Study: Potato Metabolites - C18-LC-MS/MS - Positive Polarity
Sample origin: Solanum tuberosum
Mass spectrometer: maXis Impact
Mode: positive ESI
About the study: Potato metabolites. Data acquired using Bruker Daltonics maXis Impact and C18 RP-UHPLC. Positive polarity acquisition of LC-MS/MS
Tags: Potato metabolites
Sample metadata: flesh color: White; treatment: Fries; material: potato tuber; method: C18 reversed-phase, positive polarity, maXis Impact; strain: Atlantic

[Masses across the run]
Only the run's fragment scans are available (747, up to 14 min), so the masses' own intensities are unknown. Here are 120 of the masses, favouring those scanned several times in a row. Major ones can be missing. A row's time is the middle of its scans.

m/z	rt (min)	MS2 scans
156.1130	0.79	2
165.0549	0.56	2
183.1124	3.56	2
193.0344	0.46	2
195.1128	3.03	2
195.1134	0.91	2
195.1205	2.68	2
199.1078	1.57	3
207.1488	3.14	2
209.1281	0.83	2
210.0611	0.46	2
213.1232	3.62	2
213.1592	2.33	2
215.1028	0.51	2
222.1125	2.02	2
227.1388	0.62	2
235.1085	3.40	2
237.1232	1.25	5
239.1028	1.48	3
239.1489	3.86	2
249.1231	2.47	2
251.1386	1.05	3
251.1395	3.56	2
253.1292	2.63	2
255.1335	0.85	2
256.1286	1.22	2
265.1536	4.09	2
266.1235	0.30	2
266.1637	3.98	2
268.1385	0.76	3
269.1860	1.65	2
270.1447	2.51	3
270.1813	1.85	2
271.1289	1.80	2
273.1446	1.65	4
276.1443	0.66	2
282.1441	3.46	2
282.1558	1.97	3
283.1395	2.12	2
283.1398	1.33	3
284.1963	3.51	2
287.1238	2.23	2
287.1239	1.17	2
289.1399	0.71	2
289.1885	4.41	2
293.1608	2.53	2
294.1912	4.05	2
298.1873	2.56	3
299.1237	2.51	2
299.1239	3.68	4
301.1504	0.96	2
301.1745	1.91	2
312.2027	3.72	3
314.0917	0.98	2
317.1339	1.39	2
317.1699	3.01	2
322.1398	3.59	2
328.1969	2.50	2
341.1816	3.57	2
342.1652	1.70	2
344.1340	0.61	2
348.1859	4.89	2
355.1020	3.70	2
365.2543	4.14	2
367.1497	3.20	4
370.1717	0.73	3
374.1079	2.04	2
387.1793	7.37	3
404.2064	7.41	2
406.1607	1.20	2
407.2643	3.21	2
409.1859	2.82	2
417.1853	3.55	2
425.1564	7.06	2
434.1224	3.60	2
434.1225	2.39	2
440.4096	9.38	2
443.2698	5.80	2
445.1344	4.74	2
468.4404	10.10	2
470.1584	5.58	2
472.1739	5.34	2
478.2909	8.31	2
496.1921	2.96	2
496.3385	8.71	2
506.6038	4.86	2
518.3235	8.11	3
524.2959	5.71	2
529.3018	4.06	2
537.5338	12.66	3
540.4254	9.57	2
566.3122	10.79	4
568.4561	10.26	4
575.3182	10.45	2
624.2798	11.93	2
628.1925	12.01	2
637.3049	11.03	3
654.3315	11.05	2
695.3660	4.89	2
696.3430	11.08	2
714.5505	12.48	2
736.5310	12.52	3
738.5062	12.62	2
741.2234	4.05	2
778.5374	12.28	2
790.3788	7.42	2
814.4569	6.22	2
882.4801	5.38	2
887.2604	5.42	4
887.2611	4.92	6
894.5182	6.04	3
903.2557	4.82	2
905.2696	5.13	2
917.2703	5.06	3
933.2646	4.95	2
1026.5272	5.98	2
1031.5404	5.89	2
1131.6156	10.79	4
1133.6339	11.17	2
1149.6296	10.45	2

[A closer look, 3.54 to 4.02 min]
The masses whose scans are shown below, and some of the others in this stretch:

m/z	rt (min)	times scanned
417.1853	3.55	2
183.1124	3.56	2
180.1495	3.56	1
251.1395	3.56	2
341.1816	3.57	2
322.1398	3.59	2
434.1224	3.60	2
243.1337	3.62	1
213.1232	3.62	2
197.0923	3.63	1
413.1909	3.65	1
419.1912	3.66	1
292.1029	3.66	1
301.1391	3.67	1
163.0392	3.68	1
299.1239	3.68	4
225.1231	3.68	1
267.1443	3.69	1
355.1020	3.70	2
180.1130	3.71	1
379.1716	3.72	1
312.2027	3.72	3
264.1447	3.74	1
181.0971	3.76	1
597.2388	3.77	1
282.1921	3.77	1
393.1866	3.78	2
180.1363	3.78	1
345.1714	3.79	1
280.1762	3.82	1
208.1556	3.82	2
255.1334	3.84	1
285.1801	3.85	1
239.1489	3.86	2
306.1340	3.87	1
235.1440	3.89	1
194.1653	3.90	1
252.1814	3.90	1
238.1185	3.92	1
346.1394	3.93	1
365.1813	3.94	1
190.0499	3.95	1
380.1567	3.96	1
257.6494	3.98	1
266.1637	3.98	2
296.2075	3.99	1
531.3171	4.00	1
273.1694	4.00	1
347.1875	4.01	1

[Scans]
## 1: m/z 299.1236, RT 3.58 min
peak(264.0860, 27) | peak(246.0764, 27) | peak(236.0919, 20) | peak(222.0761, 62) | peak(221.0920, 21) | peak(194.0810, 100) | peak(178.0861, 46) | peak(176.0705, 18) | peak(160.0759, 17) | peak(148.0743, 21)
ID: Ion formula probably C13H19N2O6+. (p = 0.81).
Fragment ions:
- 160.0759: C10H10NO+
- 176.0705: C10H10NO2+
- 178.0861: C10H12NO2+
- 194.0810: C10H12NO3+
- 221.0920: C11H13N2O3+ (loss of C2H6O3)
- 222.0761: C11H12NO4+ (loss of C2H7NO2)
- 236.0919: C12H14NO4+ (loss of CH5NO2)
- 246.0764: C13H12NO4+ (loss of 2 H2O + NH3)
- 264.0860: C13H14NO5+ (loss of H2O + NH3)

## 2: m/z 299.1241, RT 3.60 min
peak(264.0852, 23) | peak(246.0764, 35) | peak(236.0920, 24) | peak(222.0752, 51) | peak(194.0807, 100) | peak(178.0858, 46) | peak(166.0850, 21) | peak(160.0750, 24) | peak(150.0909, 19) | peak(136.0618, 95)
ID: Ion formula C13H19N2O6+; adduct and structure open. (p = 0.94).
Fragment ions:
- 150.0909: C9H12NO+
- 160.0750: C10H10NO+
- 166.0850: C9H12NO2+
- 178.0858: C10H12NO2+
- 194.0807: C10H12NO3+
- 222.0752: C11H12NO4+ (loss of C2H7NO2)
- 236.0920: C12H14NO4+ (loss of CH5NO2)
- 246.0764: C13H12NO4+ (loss of 2 H2O + NH3)
- 264.0852: C13H14NO5+ (loss of H2O + NH3)

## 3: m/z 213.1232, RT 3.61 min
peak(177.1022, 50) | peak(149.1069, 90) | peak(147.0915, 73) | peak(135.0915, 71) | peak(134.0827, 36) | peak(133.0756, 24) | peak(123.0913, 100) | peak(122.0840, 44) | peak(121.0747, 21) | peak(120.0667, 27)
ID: Ion C10H17N2O3+, likely [M+H]+ of C10H16N2O3; structure open. (p = 0.96). Likely class: Diazines.
Candidates for C10H16N2O3 [M+H]+, with the chance of each:
- 4-(5,6-dimethylpyrazin-2-yl)butane-1,2,3-triol, Cc1ncc(CC(O)C(O)CO)nc1C 0.13
- Cc1cnc(C)c(CC(O)C(O)CO)n1 (in silico) 0.06
- Cc1cnc(CC(O)C(O)CO)c(C)n1 (in silico) 0.03
- none of these 0.78
Fragment ions:
- 120.0667: C4H10NO3+ (loss of C6H7N)
- 122.0840: C7H10N2+•
- 123.0913: C7H11N2+ (loss of C3H6O3)
- 133.0756: C8H9N2+
- 134.0827: C8H10N2+•
- 135.0915: C8H11N2+ (loss of C2H6O3)
- 147.0915: C9H11N2+
- 149.1069: C9H13N2+ (loss of CH2O2 + H2O)
- 177.1022: C10H13N2O+ (loss of 2 H2O)

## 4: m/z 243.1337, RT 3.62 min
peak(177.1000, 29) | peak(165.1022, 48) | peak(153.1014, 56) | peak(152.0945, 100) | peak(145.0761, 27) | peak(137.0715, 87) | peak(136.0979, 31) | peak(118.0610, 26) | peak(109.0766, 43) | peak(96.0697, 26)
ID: Ion formula probably C11H19N2O4+. This ion alone may not settle the call. (p = 0.87).
Fragment ions:
- 109.0766: C6H9N2+
- 136.0979: C5H14NO3+
- 137.0715: C7H9N2O+
- 145.0761: C9H9N2+
- 152.0945: C8H12N2O+•
- 153.1014: C8H13N2O+ (loss of C3H6O3)
- 165.1022: C9H13N2O+ (loss of C2H6O3)

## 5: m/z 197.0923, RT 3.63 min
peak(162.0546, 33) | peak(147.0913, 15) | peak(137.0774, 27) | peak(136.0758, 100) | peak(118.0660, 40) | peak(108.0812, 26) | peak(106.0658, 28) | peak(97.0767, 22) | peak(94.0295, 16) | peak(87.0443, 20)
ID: Ion formula C9H13N2O3+; adduct and structure open. (p = 0.99).
Fragment ions:
- 87.0443: C4H7O2+
- 94.0295: C5H4NO+
- 97.0767: C5H9N2+
- 106.0658: C7H8N+ (loss of C2H5NO3)
- 108.0812: C7H10N+ (loss of C2H3NO3)
- 118.0660: C8H8N+ (loss of CH5NO3)
- 136.0758: C8H10NO+ (loss of CH3NO2)
- 162.0546: C9H8NO2+ (loss of H2O + NH3)

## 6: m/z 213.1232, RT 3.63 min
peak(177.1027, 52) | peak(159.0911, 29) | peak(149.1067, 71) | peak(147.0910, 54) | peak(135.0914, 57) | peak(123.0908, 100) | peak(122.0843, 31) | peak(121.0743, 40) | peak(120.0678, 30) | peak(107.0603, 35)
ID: Ion C10H17N2O3+, likely [M+H]+ of C10H16N2O3; structure open. (p = 0.96).
Candidates for C10H16N2O3 [M+H]+, with the chance of each:
- 4-(5,6-dimethylpyrazin-2-yl)butane-1,2,3-triol, Cc1ncc(CC(O)C(O)CO)nc1C 0.13
- Cc1cnc(C)c(CC(O)C(O)CO)n1 (in silico) 0.06
- Cc1cnc(CC(O)C(O)CO)c(C)n1 (in silico) 0.03
- none of these 0.78
Fragment ions:
- 107.0603: C6H7N2+
- 120.0678: C7H8N2+•
- 122.0843: C7H10N2+•
- 123.0908: C7H11N2+ (loss of C3H6O3)
- 135.0914: C8H11N2+ (loss of C2H6O3)
- 147.0910: C9H11N2+
- 149.1067: C9H13N2+ (loss of CH2O2 + H2O)
- 159.0911: C10H11N2+ (loss of 3 H2O)
- 177.1027: C10H13N2O+ (loss of 2 H2O)

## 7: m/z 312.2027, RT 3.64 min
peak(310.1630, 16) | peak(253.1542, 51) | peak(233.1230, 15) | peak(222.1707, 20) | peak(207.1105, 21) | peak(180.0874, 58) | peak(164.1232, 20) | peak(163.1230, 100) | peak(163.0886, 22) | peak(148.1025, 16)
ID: No confident match or formula.

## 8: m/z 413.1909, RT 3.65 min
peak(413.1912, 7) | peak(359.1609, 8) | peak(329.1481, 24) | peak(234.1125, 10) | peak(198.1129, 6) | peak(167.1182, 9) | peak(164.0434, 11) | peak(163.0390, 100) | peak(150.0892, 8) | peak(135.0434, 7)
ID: Ion C19H29N2O8+, likely [M+H]+ of C19H28N2O8; structure open. (p = 0.93).
Candidates for C19H28N2O8 [M+H]+, with the chance of each:
- O=C(C=Cc1ccc(O)c(O)c1)NCCCCNCC(=O)C(O)C(O)C(O)CO (in silico) 0.18
- none of these 0.82
Fragment ions:
- 135.0434: C8H7O2+
- 163.0390: C9H7O3+
- 167.1182: C9H15N2O+
- 198.1129: C10H16NO3+
- 234.1125: C13H16NO3+
- 329.1481: C18H21N2O4+
- 359.1609: C19H23N2O5+ (loss of 3 H2O)
- 413.1912: precursor

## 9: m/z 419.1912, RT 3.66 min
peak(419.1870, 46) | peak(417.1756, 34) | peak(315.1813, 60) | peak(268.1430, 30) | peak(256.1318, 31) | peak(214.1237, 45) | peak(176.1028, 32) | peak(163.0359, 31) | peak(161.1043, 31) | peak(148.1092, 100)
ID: Ion formula probably C18H28N4NaO6+. This ion alone may not settle the call. (p = 0.54).
Fragment ions:
- 176.1028: C6H14N3O3+
- 214.1237: C14H16NO+
- 419.1870: precursor

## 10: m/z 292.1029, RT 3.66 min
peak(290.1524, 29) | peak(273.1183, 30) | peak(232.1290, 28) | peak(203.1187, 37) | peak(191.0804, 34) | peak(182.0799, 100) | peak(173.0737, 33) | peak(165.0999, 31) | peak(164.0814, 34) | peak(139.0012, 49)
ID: Ion formula C11H18NO8+; adduct and structure open. This scan alone may not settle the call. Much of the strong signal is not assigned to this ion.

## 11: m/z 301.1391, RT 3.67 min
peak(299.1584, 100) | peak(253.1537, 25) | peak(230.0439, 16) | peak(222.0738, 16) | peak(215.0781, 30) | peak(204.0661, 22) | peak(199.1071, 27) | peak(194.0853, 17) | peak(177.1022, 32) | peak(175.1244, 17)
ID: Ion formula probably C13H21N2O6+. This scan alone may not settle the call. (p = 0.70).
Fragment ions:
- 177.1022: C10H13N2O+
- 199.1071: C9H15N2O3+
- 204.0661: C11H10NO3+
- 215.0781: C9H13NO5+•

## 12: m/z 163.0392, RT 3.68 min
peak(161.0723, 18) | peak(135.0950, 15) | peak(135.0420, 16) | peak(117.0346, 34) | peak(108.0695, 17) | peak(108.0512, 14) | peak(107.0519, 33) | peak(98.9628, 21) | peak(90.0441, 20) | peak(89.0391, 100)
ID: Ion formula C9H7O3+; adduct and structure open. Much of the strong signal is not assigned to this ion.

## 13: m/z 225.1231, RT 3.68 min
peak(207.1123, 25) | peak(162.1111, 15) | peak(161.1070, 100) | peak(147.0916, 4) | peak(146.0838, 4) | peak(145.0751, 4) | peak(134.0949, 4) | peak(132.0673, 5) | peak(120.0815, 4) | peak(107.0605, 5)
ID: Ion formula C11H17N2O3+; adduct and structure open. (p = 1.00).
Fragment ions:
- 107.0605: C6H7N2+
- 120.0815: C8H10N+
- 145.0751: C9H9N2+
- 147.0916: C9H11N2+ (loss of C2H6O3)
- 161.1070: C10H13N2+ (loss of CH2O2 + H2O)
- 207.1123: C11H15N2O2+ (loss of H2O)

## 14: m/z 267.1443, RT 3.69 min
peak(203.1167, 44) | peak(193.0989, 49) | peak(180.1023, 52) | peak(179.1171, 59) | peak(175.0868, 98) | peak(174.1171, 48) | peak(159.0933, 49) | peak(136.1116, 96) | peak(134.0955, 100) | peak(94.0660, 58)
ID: Ion C12H19N4O3+, likely [M+H]+ of C12H18N4O3; structure open. This scan alone may not settle the call. (p = 0.70).
Fragment ions:
- 94.0660: C6H8N+
- 134.0955: C9H12N+
- 136.1116: C9H14N+
- 175.0868: C10H11N2O+ (loss of C2H8N2O2)
- 179.1171: C10H15N2O+ (loss of C2H4N2O2)
- 180.1023: C10H14NO2+ (loss of C2H5N3O)

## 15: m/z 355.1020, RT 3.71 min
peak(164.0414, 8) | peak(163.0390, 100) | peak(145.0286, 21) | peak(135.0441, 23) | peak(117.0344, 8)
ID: Chlorogenic Acid, C16H18O9, [M+H]+, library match (level 2). SMILES O=C(C=Cc1ccc(O)c(O)c1)OC1CC(O)(C(=O)O)CC(O)C1O Alternative with the same formula: Cryptochlorogenic acid (O=C(C=Cc1ccc(O)c(O)c1)OC1C(O)CC(O)(C(=O)O)CC1O).
Fragment ions:
- 117.0344: C8H5O+
- 135.0441: C8H7O2+
- 145.0286: C9H5O2+
- 163.0390: C9H7O3+

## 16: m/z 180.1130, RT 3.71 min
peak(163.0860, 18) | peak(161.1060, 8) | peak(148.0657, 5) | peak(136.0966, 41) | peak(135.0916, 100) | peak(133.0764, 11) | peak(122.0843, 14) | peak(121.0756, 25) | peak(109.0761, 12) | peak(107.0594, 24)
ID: Ion C9H14N3O+, likely [M+H]+ of C9H13N3O; structure open. (p = 0.80).
Fragment ions:
- 107.0594: C6H7N2+ (loss of C3H7NO)
- 109.0761: C6H9N2+ (loss of C3H5NO)
- 121.0756: C7H9N2+ (loss of C2H5NO)
- 122.0843: C7H10N2+•
- 133.0764: C8H9N2+ (loss of CH5NO)
- 135.0916: C8H11N2+ (loss of CH3NO)
- 163.0860: C9H11N2O+ (loss of NH3)

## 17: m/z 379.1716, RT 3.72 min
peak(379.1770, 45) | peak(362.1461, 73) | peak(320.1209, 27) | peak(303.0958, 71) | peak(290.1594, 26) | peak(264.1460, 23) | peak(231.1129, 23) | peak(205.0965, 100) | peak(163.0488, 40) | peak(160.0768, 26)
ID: Precursor loses NH3 to 362.1461.

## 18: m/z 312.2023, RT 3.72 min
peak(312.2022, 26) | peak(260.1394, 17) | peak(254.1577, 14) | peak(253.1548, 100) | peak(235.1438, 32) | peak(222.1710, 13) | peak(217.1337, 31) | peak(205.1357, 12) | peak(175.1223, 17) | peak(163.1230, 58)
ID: Ion formula probably C14H26N5O3+. (p = 0.59).
Fragment ions:
- 163.1230: C10H15N2+
- 175.1223: C11H15N2+
- 217.1337: C13H17N2O+
- 222.1710: C11H20N5+ (loss of C3H6O3)
- 235.1438: C13H19N2O2+ (loss of CH7N3O)
- 253.1548: C13H21N2O3+ (loss of CH5N3)
- 312.2022: precursor

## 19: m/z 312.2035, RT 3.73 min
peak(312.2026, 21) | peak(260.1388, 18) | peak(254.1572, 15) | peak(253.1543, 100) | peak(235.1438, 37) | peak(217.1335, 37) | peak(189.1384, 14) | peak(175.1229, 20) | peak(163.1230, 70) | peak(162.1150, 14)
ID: Ion formula probably C14H26N5O3+. (p = 0.59).
Fragment ions:
- 162.1150: C10H14N2+•
- 163.1230: C10H15N2+
- 175.1229: C11H15N2+
- 189.1384: C12H17N2+
- 217.1335: C13H17N2O+
- 235.1438: C13H19N2O2+ (loss of CH7N3O)
- 253.1543: C13H21N2O3+ (loss of CH5N3)
- 312.2026: precursor

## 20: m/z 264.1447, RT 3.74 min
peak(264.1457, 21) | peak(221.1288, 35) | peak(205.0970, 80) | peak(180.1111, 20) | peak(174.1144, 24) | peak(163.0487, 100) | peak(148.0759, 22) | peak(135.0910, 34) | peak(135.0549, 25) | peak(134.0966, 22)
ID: Ion formula probably C12H18N5O2+. (p = 0.66).
Fragment ions:
- 134.0966: C9H12N+
- 135.0549: C7H7N2O+
- 135.0910: C8H11N2+
- 148.0759: C9H10NO+
- 163.0487: C6H5N5O+•
- 174.1144: C11H14N2+•
- 205.0970: C11H13N2O2+ (loss of CH5N3)
- 264.1457: precursor

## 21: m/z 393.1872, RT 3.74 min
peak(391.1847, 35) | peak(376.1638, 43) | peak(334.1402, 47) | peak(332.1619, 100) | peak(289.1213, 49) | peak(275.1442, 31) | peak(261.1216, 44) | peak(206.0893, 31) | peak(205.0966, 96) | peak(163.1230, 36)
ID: Unassigned.

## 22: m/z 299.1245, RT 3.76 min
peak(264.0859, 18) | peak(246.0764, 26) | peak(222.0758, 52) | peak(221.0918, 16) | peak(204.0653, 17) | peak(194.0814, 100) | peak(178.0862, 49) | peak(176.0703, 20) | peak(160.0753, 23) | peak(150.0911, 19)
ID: Ion formula probably C13H19N2O6+. (p = 0.81).
Fragment ions:
- 150.0911: C9H12NO+
- 160.0753: C10H10NO+
- 176.0703: C10H10NO2+
- 178.0862: C10H12NO2+
- 194.0814: C10H12NO3+
- 204.0653: C11H10NO3+
- 221.0918: C11H13N2O3+ (loss of C2H6O3)
- 222.0758: C11H12NO4+ (loss of C2H7NO2)
- 246.0764: C13H12NO4+ (loss of 2 H2O + NH3)
- 264.0859: C13H14NO5+ (loss of H2O + NH3)

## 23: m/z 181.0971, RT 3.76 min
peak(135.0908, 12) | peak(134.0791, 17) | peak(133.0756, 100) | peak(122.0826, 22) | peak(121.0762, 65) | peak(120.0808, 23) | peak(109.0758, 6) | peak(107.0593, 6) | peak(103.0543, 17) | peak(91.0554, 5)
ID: Ion formula C9H13N2O2+; adduct and structure open. (p = 1.00).
Fragment ions:
- 91.0554: C7H7+ (loss of C2H6N2O2)
- 103.0543: C8H7+ (loss of CH6N2O2)
- 107.0593: C6H7N2+ (loss of C3H6O2)
- 109.0758: C6H9N2+ (loss of C3H4O2)
- 120.0808: C8H10N+ (loss of CH3NO2)
- 121.0762: C7H9N2+ (loss of C2H4O2)
- 122.0826: C7H10N2+•
- 133.0756: C8H9N2+ (loss of CH4O2)
- 135.0908: C8H11N2+ (loss of CH2O2)

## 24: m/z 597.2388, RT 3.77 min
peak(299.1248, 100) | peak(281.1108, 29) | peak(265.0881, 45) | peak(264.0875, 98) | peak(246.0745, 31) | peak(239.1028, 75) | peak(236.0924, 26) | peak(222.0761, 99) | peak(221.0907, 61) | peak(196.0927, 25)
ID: Ion formula probably C26H37N4O12+. (p = 0.86).
Fragment ions:
- 196.0927: C5H14N3O5+
- 221.0907: C11H13N2O3+
- 222.0761: C11H12NO4+
- 236.0924: C12H14NO4+
- 239.1028: C11H15N2O4+
- 264.0875: C13H14NO5+
- 299.1248: C13H19N2O6+

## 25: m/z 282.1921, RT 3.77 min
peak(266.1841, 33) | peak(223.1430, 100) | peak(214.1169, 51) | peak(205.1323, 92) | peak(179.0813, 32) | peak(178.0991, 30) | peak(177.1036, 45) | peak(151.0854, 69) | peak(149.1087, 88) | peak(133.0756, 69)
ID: Low-mass fragments fit 133.0756 C8H9N2+.

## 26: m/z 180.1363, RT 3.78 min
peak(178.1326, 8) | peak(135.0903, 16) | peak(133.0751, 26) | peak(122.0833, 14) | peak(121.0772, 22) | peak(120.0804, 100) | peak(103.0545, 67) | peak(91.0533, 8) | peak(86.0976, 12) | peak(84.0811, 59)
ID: Low-mass fragments fit 120.0804 C8H10N+, 86.0976 C5H12N+, 84.0811 C5H10N+. Possible markers: 120.0804 (phenylalanine immonium), 84.0811 (lysine or pipecolate immonium).

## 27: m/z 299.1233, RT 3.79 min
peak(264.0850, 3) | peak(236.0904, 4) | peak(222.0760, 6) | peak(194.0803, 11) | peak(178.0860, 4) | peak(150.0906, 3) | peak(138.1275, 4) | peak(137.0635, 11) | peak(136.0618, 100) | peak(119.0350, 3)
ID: Ion formula probably C13H19N2O6+. This scan alone may not settle the call.

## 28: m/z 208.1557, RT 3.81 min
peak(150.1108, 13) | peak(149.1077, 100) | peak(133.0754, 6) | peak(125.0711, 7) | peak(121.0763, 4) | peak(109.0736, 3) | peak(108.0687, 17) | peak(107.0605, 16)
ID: Ion C10H18N5+, likely [M+H]+ of C10H17N5; structure open. (p = 0.91).
Fragment ions:
- 107.0605: C6H7N2+
- 108.0687: C6H8N2+•
- 121.0763: C7H9N2+ (loss of C3H9N3)
- 133.0754: C8H9N2+ (loss of C2H9N3)
- 149.1077: C9H13N2+ (loss of CH5N3)

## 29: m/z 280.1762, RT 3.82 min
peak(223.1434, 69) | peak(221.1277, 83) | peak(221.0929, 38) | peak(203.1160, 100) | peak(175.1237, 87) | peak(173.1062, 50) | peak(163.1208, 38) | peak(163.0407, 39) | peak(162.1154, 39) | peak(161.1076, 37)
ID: Unassigned.

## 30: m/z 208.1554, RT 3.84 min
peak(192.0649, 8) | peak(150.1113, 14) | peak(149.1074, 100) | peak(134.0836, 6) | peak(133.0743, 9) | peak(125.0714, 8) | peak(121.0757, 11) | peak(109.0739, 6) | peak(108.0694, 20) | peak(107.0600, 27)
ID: Ion formula probably C10H18N5+. The call may need more than this one scan. (p = 0.76).
Fragment ions:
- 107.0600: C6H7N2+
- 108.0694: C6H8N2+•
- 121.0757: C7H9N2+ (loss of C3H9N3)
- 149.1074: C9H13N2+ (loss of CH5N3)

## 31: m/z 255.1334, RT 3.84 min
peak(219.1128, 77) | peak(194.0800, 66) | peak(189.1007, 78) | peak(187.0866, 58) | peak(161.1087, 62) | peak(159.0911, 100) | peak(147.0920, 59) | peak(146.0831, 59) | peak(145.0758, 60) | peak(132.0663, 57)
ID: Ion C12H19N2O4+, likely [M+H]+ of C12H18N2O4; structure open. (p = 0.93).
Fragment ions:
- 132.0663: C5H10NO3+
- 145.0758: C9H9N2+
- 146.0831: C9H10N2+•
- 147.0920: C9H11N2+
- 159.0911: C10H11N2+
- 187.0866: C11H11N2O+
- 194.0800: C10H12NO3+ (loss of C2H7NO)
- 219.1128: C12H15N2O2+ (loss of 2 H2O)

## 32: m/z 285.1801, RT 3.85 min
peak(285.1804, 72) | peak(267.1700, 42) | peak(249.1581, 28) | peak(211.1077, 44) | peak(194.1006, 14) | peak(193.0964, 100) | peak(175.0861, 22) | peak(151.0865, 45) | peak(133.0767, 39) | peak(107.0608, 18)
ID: Ion formula probably C14H25N2O4+. (p = 0.70).
Fragment ions:
- 107.0608: C6H7N2+
- 133.0767: C8H9N2+
- 151.0865: C8H11N2O+
- 211.1077: C10H15N2O3+ (loss of C4H10O)
- 249.1581: C14H21N2O2+ (loss of 2 H2O)
- 267.1700: C14H23N2O3+ (loss of H2O)
- 285.1804: precursor

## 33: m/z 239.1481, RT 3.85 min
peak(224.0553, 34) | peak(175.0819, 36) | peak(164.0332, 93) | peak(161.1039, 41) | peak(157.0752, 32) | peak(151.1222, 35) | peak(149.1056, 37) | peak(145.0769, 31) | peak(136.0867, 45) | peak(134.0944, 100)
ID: No annotation.

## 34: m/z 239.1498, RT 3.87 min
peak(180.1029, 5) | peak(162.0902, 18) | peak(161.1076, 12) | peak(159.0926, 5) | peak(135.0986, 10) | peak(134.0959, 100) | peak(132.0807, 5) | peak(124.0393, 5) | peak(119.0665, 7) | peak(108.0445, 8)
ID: Ion formula probably C11H19N4O2+. The call may need more than this one scan. (p = 0.54).
Fragment ions:
- 108.0445: C6H6NO+
- 124.0393: C6H6NO2+
- 132.0807: C9H10N+
- 134.0959: C9H12N+
- 159.0926: C10H11N2+
- 161.1076: C10H13N2+ (loss of CH6N2O2)
- 180.1029: C10H14NO2+ (loss of CH5N3)

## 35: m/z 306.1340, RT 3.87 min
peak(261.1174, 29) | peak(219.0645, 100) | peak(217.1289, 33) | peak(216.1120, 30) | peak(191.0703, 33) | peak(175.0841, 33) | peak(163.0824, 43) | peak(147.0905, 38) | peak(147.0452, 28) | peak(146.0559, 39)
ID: Ion formula probably C16H20NO5+. This scan alone may not settle the call.

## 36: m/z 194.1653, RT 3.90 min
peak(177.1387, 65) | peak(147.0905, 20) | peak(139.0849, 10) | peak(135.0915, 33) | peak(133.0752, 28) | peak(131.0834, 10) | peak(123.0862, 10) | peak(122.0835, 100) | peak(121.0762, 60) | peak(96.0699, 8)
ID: Ion C11H20N3+, likely [M+H]+ of C11H19N3; structure open. (p = 0.95).
Fragment ions:
- 121.0762: C7H9N2+ (loss of C4H11N)
- 122.0835: C7H10N2+•
- 135.0915: C8H11N2+ (loss of C3H9N)
- 177.1387: C11H17N2+ (loss of NH3)

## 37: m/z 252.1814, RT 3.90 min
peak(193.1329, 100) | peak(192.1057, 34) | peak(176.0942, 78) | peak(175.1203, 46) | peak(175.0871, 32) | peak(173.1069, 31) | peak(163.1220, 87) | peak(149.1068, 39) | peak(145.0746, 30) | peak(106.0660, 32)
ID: Low-mass fragments fit 149.1068 C9H13N2+.

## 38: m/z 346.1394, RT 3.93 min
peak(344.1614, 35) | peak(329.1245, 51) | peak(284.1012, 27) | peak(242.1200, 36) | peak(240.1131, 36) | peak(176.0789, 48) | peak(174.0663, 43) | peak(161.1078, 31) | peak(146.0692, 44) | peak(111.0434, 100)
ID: Unassigned.

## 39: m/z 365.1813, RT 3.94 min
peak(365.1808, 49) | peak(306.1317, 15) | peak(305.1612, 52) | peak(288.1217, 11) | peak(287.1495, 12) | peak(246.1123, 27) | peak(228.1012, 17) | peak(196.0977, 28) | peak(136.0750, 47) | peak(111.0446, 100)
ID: Ion formula probably C17H25N4O5+. (p = 0.56).
Fragment ions:
- 111.0446: C6H7O2+
- 136.0750: C8H10NO+
- 196.0977: C10H14NO3+
- 228.1012: C14H14NO2+
- 246.1123: C14H16NO3+
- 287.1495: C15H19N4O2+ (loss of C2H6O3)
- 305.1612: C15H21N4O3+ (loss of C2H4O2)
- 365.1808: precursor

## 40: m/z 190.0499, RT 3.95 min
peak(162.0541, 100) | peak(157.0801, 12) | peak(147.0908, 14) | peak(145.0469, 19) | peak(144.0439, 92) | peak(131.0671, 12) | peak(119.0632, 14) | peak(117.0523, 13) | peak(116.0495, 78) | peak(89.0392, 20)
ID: Ion C10H8NO3+, likely [M+H]+ of C10H7NO3; structure open. (p = 0.91).
Candidates for C10H7NO3 [M+H]+, with the chance of each:
- Kynurenic acid, O=C(O)c1cc(=O)c2ccccc2[nH]1 0.16
- 1-oxo-1,2-dihydroisoquinoline-3-carboxylic acid, O=C(O)c1cc2ccccc2c(O)n1 0.05
- 8-hydroxy-2-quinolinecarboxylic acid, O=C(O)c1ccc2cccc(O)c2n1 0.04
- none of these 0.75
Fragment ions:
- 89.0392: C7H5+
- 116.0495: C8H6N+ (loss of C2H2O3)
- 144.0439: C9H6NO+ (loss of CH2O2)
- 162.0541: C9H8NO2+ (loss of CO)

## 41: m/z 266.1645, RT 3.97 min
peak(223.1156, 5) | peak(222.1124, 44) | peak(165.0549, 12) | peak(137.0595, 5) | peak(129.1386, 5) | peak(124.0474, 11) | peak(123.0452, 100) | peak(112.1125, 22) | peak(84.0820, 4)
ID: Low-mass fragments fit 112.1125 C7H14N+.

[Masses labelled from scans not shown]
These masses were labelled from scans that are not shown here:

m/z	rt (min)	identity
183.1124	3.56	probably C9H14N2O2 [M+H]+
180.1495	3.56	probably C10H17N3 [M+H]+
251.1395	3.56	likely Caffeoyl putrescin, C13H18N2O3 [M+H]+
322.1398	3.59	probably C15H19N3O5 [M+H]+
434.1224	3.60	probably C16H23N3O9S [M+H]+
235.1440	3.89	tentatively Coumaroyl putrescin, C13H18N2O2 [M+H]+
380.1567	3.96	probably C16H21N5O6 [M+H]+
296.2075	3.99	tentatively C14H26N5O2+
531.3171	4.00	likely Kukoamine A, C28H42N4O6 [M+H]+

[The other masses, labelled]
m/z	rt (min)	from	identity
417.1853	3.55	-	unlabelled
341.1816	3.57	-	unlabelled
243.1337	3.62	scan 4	tentatively C11H19N2O4+
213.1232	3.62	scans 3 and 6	probably C10H16N2O3 [M+H]+
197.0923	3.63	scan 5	C9H13N2O3+
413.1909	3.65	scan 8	probably C19H28N2O8 [M+H]+
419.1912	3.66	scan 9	tentatively C18H28N4NaO6+
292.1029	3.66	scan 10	probably C11H18NO8+ (the spectrum may be mixed)
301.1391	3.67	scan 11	tentatively C13H21N2O6+
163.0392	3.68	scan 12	probably C9H7O3+ (the spectrum may be mixed)
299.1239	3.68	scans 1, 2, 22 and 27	tentatively C13H19N2O6+
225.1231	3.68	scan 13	C11H17N2O3+
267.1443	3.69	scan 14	probably C12H18N4O3 [M+H]+
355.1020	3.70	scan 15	putatively Chlorogenic Acid or an isomer, C16H18O9 [M+H]+
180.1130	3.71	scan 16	probably C9H13N3O [M+H]+
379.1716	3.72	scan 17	unlabelled
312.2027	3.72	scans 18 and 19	tentatively C14H26N5O3+
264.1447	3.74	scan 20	tentatively C12H18N5O2+
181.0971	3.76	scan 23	C9H13N2O2+
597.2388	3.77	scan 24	tentatively C26H37N4O12+
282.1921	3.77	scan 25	unlabelled
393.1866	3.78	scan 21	unlabelled
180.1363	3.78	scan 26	unlabelled
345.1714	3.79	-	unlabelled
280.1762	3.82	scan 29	unlabelled
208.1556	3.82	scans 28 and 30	probably C10H17N5 [M+H]+
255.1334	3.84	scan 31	probably C12H18N2O4 [M+H]+
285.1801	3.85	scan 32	tentatively C14H25N2O4+
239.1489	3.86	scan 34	tentatively C11H19N4O2+
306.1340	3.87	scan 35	tentatively C16H20NO5+
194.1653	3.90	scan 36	probably C11H19N3 [M+H]+
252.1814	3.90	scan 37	unlabelled
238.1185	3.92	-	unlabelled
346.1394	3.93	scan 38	unlabelled
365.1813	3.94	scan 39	tentatively C17H25N4O5+
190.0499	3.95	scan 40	probably C10H7NO3 [M+H]+
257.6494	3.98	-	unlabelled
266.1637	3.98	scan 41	unlabelled
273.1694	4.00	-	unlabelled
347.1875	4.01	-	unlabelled